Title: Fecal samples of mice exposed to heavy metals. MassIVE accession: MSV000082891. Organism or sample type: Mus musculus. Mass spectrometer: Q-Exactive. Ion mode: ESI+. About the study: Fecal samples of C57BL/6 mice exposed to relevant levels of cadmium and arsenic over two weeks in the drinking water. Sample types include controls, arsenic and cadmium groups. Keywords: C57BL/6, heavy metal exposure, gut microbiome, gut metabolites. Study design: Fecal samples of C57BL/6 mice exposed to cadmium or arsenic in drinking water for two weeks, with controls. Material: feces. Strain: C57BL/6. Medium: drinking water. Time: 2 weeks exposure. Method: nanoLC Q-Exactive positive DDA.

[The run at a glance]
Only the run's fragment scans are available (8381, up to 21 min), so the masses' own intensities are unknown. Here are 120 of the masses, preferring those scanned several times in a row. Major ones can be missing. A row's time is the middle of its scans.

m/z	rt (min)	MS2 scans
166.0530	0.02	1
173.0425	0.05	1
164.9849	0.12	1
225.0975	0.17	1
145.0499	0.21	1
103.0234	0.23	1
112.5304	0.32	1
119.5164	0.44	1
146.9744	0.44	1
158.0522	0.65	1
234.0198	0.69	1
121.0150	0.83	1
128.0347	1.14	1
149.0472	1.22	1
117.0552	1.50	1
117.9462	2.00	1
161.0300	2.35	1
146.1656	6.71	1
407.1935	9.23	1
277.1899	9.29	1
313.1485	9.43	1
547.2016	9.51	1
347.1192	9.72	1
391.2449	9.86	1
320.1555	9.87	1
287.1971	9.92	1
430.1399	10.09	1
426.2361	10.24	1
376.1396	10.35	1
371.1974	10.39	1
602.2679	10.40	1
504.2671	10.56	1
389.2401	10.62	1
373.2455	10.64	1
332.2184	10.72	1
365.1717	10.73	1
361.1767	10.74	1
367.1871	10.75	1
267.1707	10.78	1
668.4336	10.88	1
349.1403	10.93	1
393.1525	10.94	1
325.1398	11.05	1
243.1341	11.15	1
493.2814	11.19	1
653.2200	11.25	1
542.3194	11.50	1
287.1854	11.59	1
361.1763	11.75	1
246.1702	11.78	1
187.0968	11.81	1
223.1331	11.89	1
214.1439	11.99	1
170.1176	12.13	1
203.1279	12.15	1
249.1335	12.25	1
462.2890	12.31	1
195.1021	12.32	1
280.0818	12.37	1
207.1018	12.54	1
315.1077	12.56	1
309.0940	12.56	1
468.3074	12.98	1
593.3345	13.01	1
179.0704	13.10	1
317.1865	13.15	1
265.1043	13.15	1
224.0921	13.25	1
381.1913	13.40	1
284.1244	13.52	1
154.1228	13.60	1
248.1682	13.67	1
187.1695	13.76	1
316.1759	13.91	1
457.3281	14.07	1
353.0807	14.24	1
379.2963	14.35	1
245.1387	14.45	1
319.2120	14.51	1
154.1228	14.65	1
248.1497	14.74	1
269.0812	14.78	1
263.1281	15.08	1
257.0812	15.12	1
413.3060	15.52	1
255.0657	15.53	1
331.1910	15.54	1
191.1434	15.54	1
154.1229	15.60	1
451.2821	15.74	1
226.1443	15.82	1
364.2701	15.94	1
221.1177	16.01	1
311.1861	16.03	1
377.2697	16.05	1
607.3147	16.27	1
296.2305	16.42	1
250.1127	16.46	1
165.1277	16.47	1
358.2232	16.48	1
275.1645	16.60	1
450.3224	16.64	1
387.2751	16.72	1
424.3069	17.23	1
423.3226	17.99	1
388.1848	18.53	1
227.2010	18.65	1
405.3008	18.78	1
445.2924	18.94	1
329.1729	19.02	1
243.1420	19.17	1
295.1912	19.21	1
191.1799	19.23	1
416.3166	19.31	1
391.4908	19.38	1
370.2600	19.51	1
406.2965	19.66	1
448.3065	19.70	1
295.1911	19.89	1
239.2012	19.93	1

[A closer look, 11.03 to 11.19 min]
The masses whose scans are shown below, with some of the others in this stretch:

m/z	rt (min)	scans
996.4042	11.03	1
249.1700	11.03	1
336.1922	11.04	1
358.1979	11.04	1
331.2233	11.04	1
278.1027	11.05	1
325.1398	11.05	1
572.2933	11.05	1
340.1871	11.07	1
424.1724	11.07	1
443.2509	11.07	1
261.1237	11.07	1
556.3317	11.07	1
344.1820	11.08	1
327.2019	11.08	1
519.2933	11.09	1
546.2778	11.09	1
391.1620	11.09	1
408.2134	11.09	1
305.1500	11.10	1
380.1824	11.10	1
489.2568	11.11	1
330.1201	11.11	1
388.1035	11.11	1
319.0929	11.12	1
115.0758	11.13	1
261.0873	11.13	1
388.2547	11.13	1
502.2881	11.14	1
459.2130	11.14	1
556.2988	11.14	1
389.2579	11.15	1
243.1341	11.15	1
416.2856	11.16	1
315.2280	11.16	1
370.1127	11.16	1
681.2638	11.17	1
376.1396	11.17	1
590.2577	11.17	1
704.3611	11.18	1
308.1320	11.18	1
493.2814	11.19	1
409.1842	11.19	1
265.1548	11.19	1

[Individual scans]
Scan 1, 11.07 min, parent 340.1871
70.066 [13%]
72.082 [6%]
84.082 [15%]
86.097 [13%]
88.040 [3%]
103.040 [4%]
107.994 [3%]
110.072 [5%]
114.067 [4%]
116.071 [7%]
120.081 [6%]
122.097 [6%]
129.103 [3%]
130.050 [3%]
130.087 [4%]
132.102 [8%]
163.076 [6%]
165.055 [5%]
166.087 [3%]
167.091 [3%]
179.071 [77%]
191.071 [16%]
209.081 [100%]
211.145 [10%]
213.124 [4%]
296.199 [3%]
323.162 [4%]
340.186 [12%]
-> Ion formula probably C16H26N3O5+. Estimated probability 0.85.

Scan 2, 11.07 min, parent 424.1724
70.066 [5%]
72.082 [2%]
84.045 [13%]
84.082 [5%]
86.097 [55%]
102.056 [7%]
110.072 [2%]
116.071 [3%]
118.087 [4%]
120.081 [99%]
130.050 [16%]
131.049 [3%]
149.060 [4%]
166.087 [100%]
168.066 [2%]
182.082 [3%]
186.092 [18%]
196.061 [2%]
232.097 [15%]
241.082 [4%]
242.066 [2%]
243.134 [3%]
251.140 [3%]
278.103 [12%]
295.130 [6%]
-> Peaks explained: 232.097 C13H14NO3+, 186.092 C12H12NO+, 166.087 C9H12NO2+, 130.050 C5H8NO3+, 120.081 C8H10N+, 86.097 C5H12N+. Likely formula C19H25N3O8 ([M+H]+, ion C19H26N3O8+). Estimated probability 0.97.
Structure candidates for C19H25N3O8 [M+H]+, most likely first: NC(CCC(=O)NC(CCC(=O)NC(Cc1ccccc1)C(=O)O)C(=O)O)C(=O)O (in silico) (0.17) | NC(CCC(=O)NC(CCC(=O)O)C(=O)NC(Cc1ccccc1)C(=O)O)C(=O)O (in silico) (0.03) | not listed (0.80)

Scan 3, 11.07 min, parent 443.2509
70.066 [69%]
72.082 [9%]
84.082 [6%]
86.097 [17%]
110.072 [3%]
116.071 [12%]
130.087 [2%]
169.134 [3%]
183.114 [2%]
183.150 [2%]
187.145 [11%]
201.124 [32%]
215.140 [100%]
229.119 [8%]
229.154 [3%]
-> Likely formula C20H34N4O7 ([M+H]+, ion C20H35N4O7+). Estimated probability 0.98.

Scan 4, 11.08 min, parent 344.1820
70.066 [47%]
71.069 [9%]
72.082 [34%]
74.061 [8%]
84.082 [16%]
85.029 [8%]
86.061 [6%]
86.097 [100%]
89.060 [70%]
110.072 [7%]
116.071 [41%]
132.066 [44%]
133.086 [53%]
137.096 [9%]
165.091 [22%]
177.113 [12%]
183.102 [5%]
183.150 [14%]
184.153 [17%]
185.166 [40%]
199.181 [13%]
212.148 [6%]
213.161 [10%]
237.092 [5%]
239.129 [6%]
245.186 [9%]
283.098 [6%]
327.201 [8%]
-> Likely formula C15H25N3O6 ([M+H]+, ion C15H26N3O6+). Estimated probability 0.88.

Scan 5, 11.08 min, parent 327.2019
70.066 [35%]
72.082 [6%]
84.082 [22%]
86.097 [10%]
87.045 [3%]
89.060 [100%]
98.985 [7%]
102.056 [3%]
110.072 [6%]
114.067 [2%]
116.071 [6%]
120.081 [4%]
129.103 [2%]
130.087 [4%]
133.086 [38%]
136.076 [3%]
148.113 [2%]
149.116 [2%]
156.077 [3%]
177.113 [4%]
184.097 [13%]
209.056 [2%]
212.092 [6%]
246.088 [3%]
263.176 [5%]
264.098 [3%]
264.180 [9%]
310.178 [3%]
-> Low-mass fragments fit 133.086 C6H13O3+, 89.060 C4H9O2+, 86.097 C5H12N+, 84.082 C5H10N+, 70.066 C4H8N+.

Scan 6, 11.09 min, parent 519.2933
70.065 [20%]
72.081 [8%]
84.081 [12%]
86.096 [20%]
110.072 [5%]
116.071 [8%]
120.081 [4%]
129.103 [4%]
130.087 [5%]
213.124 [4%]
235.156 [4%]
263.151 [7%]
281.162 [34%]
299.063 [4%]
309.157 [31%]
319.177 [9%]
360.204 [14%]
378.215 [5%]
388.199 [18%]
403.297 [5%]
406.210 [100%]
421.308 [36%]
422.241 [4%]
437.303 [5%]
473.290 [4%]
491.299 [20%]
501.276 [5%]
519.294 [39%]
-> Formula candidates: C25H47N2O5S2+ 0.30. Precursor loses CO to 491.299. Low-mass fragments fit 116.071 C5H10NO2+, 86.096 C5H12N+, 84.081 C5H10N+, 72.081 C4H10N+, 70.065 C4H8N+.

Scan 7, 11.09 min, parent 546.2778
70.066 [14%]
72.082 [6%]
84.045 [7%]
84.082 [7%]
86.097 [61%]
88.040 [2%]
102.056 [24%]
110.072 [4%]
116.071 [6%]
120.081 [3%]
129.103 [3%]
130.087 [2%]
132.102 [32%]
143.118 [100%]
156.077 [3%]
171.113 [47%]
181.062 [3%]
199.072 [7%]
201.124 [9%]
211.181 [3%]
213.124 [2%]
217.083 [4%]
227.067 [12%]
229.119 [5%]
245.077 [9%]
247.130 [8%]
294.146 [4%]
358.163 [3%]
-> Composition C23H40N5O10+; not identified further. Estimated probability 1.00.

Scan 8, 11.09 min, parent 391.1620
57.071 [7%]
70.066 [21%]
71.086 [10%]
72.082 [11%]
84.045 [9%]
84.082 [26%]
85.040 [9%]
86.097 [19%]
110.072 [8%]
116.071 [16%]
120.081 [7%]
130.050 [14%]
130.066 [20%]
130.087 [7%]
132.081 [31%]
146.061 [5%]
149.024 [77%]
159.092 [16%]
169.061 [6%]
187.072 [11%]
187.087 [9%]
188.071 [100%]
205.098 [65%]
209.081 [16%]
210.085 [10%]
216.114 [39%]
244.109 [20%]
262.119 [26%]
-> Likely formula C18H22N4O6 ([M+H]+, ion C18H23N4O6+). Estimated probability 1.00.
Structure candidates for C18H22N4O6 [M+H]+, most likely first: NC(CCC(=O)NCC(=O)NC(Cc1c[nH]c2ccccc12)C(=O)O)C(=O)O (in silico) (0.09) | NC(CCC(=O)O)C(=O)NCC(=O)NC(Cc1c[nH]c2ccccc12)C(=O)O (0.06) | NCC(=O)NC(Cc1c[nH]c2ccccc12)C(=O)NC(CCC(=O)O)C(=O)O (0.04) | NCC(=O)NC(CCC(=O)O)C(=O)NC(Cc1c[nH]c2ccccc12)C(=O)O (0.03) | not listed (0.78)

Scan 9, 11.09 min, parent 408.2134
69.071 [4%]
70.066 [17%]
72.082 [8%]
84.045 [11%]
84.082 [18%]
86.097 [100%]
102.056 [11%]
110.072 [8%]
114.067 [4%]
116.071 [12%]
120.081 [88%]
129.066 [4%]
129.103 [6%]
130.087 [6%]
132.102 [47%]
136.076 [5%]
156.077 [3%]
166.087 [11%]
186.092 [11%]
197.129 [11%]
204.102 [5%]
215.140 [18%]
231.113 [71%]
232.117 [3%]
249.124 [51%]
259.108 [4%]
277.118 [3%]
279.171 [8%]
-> Tentatively Glu-Phe-Ile, CCC(C)C(NC(=O)C(Cc1ccccc1)NC(=O)C(N)CCC(=O)O)C(=O)O or a related isomer (C20H29N3O6, [M+H]+). Estimated probability 0.52.
Structure candidates for C20H29N3O6 [M+H]+, most likely first: Glu-Phe-Ile, CCC(C)C(NC(=O)C(Cc1ccccc1)NC(=O)C(N)CCC(=O)O)C(=O)O (0.07) | Glu-Phe-Leu, CC(C)CC(NC(=O)C(Cc1ccccc1)NC(=O)C(N)CCC(=O)O)C(=O)O (0.07) | not listed (0.86)

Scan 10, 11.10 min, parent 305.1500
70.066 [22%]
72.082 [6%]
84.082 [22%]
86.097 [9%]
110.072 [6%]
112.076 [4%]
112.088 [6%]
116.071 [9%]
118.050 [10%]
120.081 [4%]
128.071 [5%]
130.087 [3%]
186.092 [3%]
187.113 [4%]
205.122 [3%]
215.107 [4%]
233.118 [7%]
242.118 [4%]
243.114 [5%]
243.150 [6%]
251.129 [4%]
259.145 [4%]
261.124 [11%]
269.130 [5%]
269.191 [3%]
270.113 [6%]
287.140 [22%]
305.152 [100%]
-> Composition C16H21N2O4+; not identified further. Estimated probability 0.96.

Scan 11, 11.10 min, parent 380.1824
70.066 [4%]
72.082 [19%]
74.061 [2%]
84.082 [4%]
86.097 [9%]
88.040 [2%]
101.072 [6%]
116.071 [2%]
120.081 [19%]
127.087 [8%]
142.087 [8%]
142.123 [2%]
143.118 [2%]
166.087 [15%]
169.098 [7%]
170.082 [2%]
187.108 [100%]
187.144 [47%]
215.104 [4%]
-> Fragment formulas: 187.144 C9H19N2O2+, 187.108 C8H15N2O3+, 120.081 C8H10N+, 72.082 C4H10N+. Likely Asp-Val-Phe, CC(C)C(NC(=O)C(N)CC(=O)O)C(=O)NC(Cc1ccccc1)C(=O)O or a close isomer (C18H25N3O6, [M+H]+). Estimated probability 0.72.

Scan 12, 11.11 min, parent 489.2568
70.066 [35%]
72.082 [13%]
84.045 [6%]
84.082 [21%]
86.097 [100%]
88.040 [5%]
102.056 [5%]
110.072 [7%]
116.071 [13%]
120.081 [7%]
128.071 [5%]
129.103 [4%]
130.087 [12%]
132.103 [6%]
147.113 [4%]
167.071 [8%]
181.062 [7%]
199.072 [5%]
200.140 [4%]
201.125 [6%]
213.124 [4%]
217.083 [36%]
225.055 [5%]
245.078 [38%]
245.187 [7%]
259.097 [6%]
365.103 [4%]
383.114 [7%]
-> Likely formula C21H36N4O9 ([M+H]+, ion C21H37N4O9+). Estimated probability 0.96.

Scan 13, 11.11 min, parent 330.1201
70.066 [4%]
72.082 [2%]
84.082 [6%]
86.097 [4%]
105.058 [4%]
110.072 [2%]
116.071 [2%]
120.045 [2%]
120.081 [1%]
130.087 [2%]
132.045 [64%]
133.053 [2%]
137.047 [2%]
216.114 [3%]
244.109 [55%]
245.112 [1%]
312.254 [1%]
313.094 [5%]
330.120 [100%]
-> Formula candidates: C11H22N3NaO5P+ 0.16. Low-mass fragments fit 86.097 C5H12N+, 84.082 C5H10N+, 70.066 C4H8N+.

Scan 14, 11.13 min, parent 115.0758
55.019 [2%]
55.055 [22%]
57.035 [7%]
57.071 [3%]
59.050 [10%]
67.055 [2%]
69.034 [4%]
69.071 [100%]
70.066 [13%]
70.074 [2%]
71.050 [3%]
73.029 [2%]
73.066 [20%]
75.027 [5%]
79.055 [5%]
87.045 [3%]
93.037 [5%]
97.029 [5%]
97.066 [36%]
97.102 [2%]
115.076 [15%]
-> Precursor loses H2O to 97.066, C2H2O to 73.066, CH2O2 to 69.071, C2H4O2 to 55.055. Low-mass fragments fit 97.066 C6H9O+, 73.066 C4H9O+, 70.066 C4H8N+, 69.071 C5H9+.

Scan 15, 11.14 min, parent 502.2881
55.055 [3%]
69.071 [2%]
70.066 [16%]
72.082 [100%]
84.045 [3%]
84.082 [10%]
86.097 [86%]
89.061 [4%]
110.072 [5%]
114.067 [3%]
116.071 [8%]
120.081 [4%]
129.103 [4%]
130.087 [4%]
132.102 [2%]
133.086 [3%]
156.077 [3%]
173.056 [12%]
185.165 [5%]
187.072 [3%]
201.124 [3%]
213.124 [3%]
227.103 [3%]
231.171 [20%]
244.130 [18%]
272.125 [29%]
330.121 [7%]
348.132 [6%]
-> Likely formula C22H39N5O8 ([M+H]+, ion C22H40N5O8+). Estimated probability 0.95.

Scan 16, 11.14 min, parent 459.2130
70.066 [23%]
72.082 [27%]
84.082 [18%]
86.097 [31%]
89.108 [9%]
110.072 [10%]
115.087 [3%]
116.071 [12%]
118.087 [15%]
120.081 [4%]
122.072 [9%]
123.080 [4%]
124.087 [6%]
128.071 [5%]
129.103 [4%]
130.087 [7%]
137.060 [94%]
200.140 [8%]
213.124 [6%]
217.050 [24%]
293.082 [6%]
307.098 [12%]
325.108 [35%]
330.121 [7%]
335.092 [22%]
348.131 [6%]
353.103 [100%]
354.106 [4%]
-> Low-mass fragments fit 118.087 C5H12NO2+, 86.097 C5H12N+, 84.082 C5H10N+, 72.082 C4H10N+, 70.066 C4H8N+.

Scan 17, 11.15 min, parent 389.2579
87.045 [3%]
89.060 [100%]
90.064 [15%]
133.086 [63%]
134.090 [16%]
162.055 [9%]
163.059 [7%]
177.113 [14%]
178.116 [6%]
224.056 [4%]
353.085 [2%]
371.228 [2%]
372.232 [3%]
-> Tentatively Octaethylene glycol, OCCOCCOCCOCCOCCOCCOCCOCCO (C16H34O9, [M+NH4]+). What was isolated is the M+1 isotope of that ion. Estimated probability 0.68.

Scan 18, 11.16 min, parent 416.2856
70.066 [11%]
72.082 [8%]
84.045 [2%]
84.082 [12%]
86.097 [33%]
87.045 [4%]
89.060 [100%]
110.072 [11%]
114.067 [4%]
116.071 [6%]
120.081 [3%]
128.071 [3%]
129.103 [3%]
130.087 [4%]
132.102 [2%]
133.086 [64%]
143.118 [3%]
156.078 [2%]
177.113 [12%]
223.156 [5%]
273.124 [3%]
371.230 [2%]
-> Low-mass fragments fit 133.086 C6H13O3+, 110.072 C5H8N3+, 89.060 C4H9O2+, 86.097 C5H12N+, 84.082 C5H10N+.

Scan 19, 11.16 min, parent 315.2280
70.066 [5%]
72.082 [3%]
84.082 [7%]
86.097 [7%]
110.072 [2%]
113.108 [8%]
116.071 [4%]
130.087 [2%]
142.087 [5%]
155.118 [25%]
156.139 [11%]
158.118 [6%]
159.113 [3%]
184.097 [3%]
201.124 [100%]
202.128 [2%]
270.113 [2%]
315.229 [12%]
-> Ion formula probably C16H31N2O4+. Estimated probability 0.81.

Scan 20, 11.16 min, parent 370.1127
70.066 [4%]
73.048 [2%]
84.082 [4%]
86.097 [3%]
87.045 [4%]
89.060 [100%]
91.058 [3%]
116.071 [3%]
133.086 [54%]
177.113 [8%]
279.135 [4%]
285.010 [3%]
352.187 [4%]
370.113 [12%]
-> Formula candidates: C16H20NO9+ 0.19. Low-mass fragments fit 89.060 C4H9O2+.

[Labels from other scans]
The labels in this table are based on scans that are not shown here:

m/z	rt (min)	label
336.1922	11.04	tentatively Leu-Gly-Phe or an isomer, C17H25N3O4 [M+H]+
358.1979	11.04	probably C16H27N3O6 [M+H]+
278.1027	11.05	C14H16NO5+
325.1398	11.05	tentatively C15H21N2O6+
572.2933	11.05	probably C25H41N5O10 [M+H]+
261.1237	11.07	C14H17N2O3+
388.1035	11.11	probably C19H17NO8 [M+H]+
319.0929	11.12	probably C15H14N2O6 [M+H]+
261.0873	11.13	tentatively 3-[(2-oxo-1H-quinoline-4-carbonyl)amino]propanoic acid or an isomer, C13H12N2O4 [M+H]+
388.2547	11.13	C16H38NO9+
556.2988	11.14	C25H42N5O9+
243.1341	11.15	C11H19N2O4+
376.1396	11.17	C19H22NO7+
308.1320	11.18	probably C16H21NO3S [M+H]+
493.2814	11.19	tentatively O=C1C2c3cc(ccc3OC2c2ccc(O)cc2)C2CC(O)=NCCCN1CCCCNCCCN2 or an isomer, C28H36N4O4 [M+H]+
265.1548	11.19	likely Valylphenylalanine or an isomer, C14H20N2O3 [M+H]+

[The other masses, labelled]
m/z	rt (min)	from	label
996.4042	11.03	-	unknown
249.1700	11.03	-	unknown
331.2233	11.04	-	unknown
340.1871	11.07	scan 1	tentatively C16H26N3O5+
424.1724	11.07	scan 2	probably C19H25N3O8 [M+H]+
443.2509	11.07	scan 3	probably C20H34N4O7 [M+H]+
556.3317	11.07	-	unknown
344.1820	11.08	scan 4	probably C15H25N3O6 [M+H]+
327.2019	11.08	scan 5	unknown
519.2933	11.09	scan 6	unknown
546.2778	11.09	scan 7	C23H40N5O10+
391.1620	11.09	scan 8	probably C18H22N4O6 [M+H]+
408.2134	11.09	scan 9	tentatively Glu-Phe-Ile or an isomer, C20H29N3O6 [M+H]+
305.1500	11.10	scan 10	C16H21N2O4+
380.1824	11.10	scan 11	likely Asp-Val-Phe or an isomer, C18H25N3O6 [M+H]+
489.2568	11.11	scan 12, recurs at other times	probably C21H36N4O9 [M+H]+ (perhaps background, or a peak's tail)
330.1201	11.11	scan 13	unknown
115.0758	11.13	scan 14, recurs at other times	unknown (perhaps background, or a peak's tail)
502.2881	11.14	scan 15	probably C22H39N5O8 [M+H]+
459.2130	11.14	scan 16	unknown
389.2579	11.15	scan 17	perhaps an isotope peak of C16H38NO9+
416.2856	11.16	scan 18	unknown
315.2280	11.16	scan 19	tentatively C16H31N2O4+
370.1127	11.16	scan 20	unknown
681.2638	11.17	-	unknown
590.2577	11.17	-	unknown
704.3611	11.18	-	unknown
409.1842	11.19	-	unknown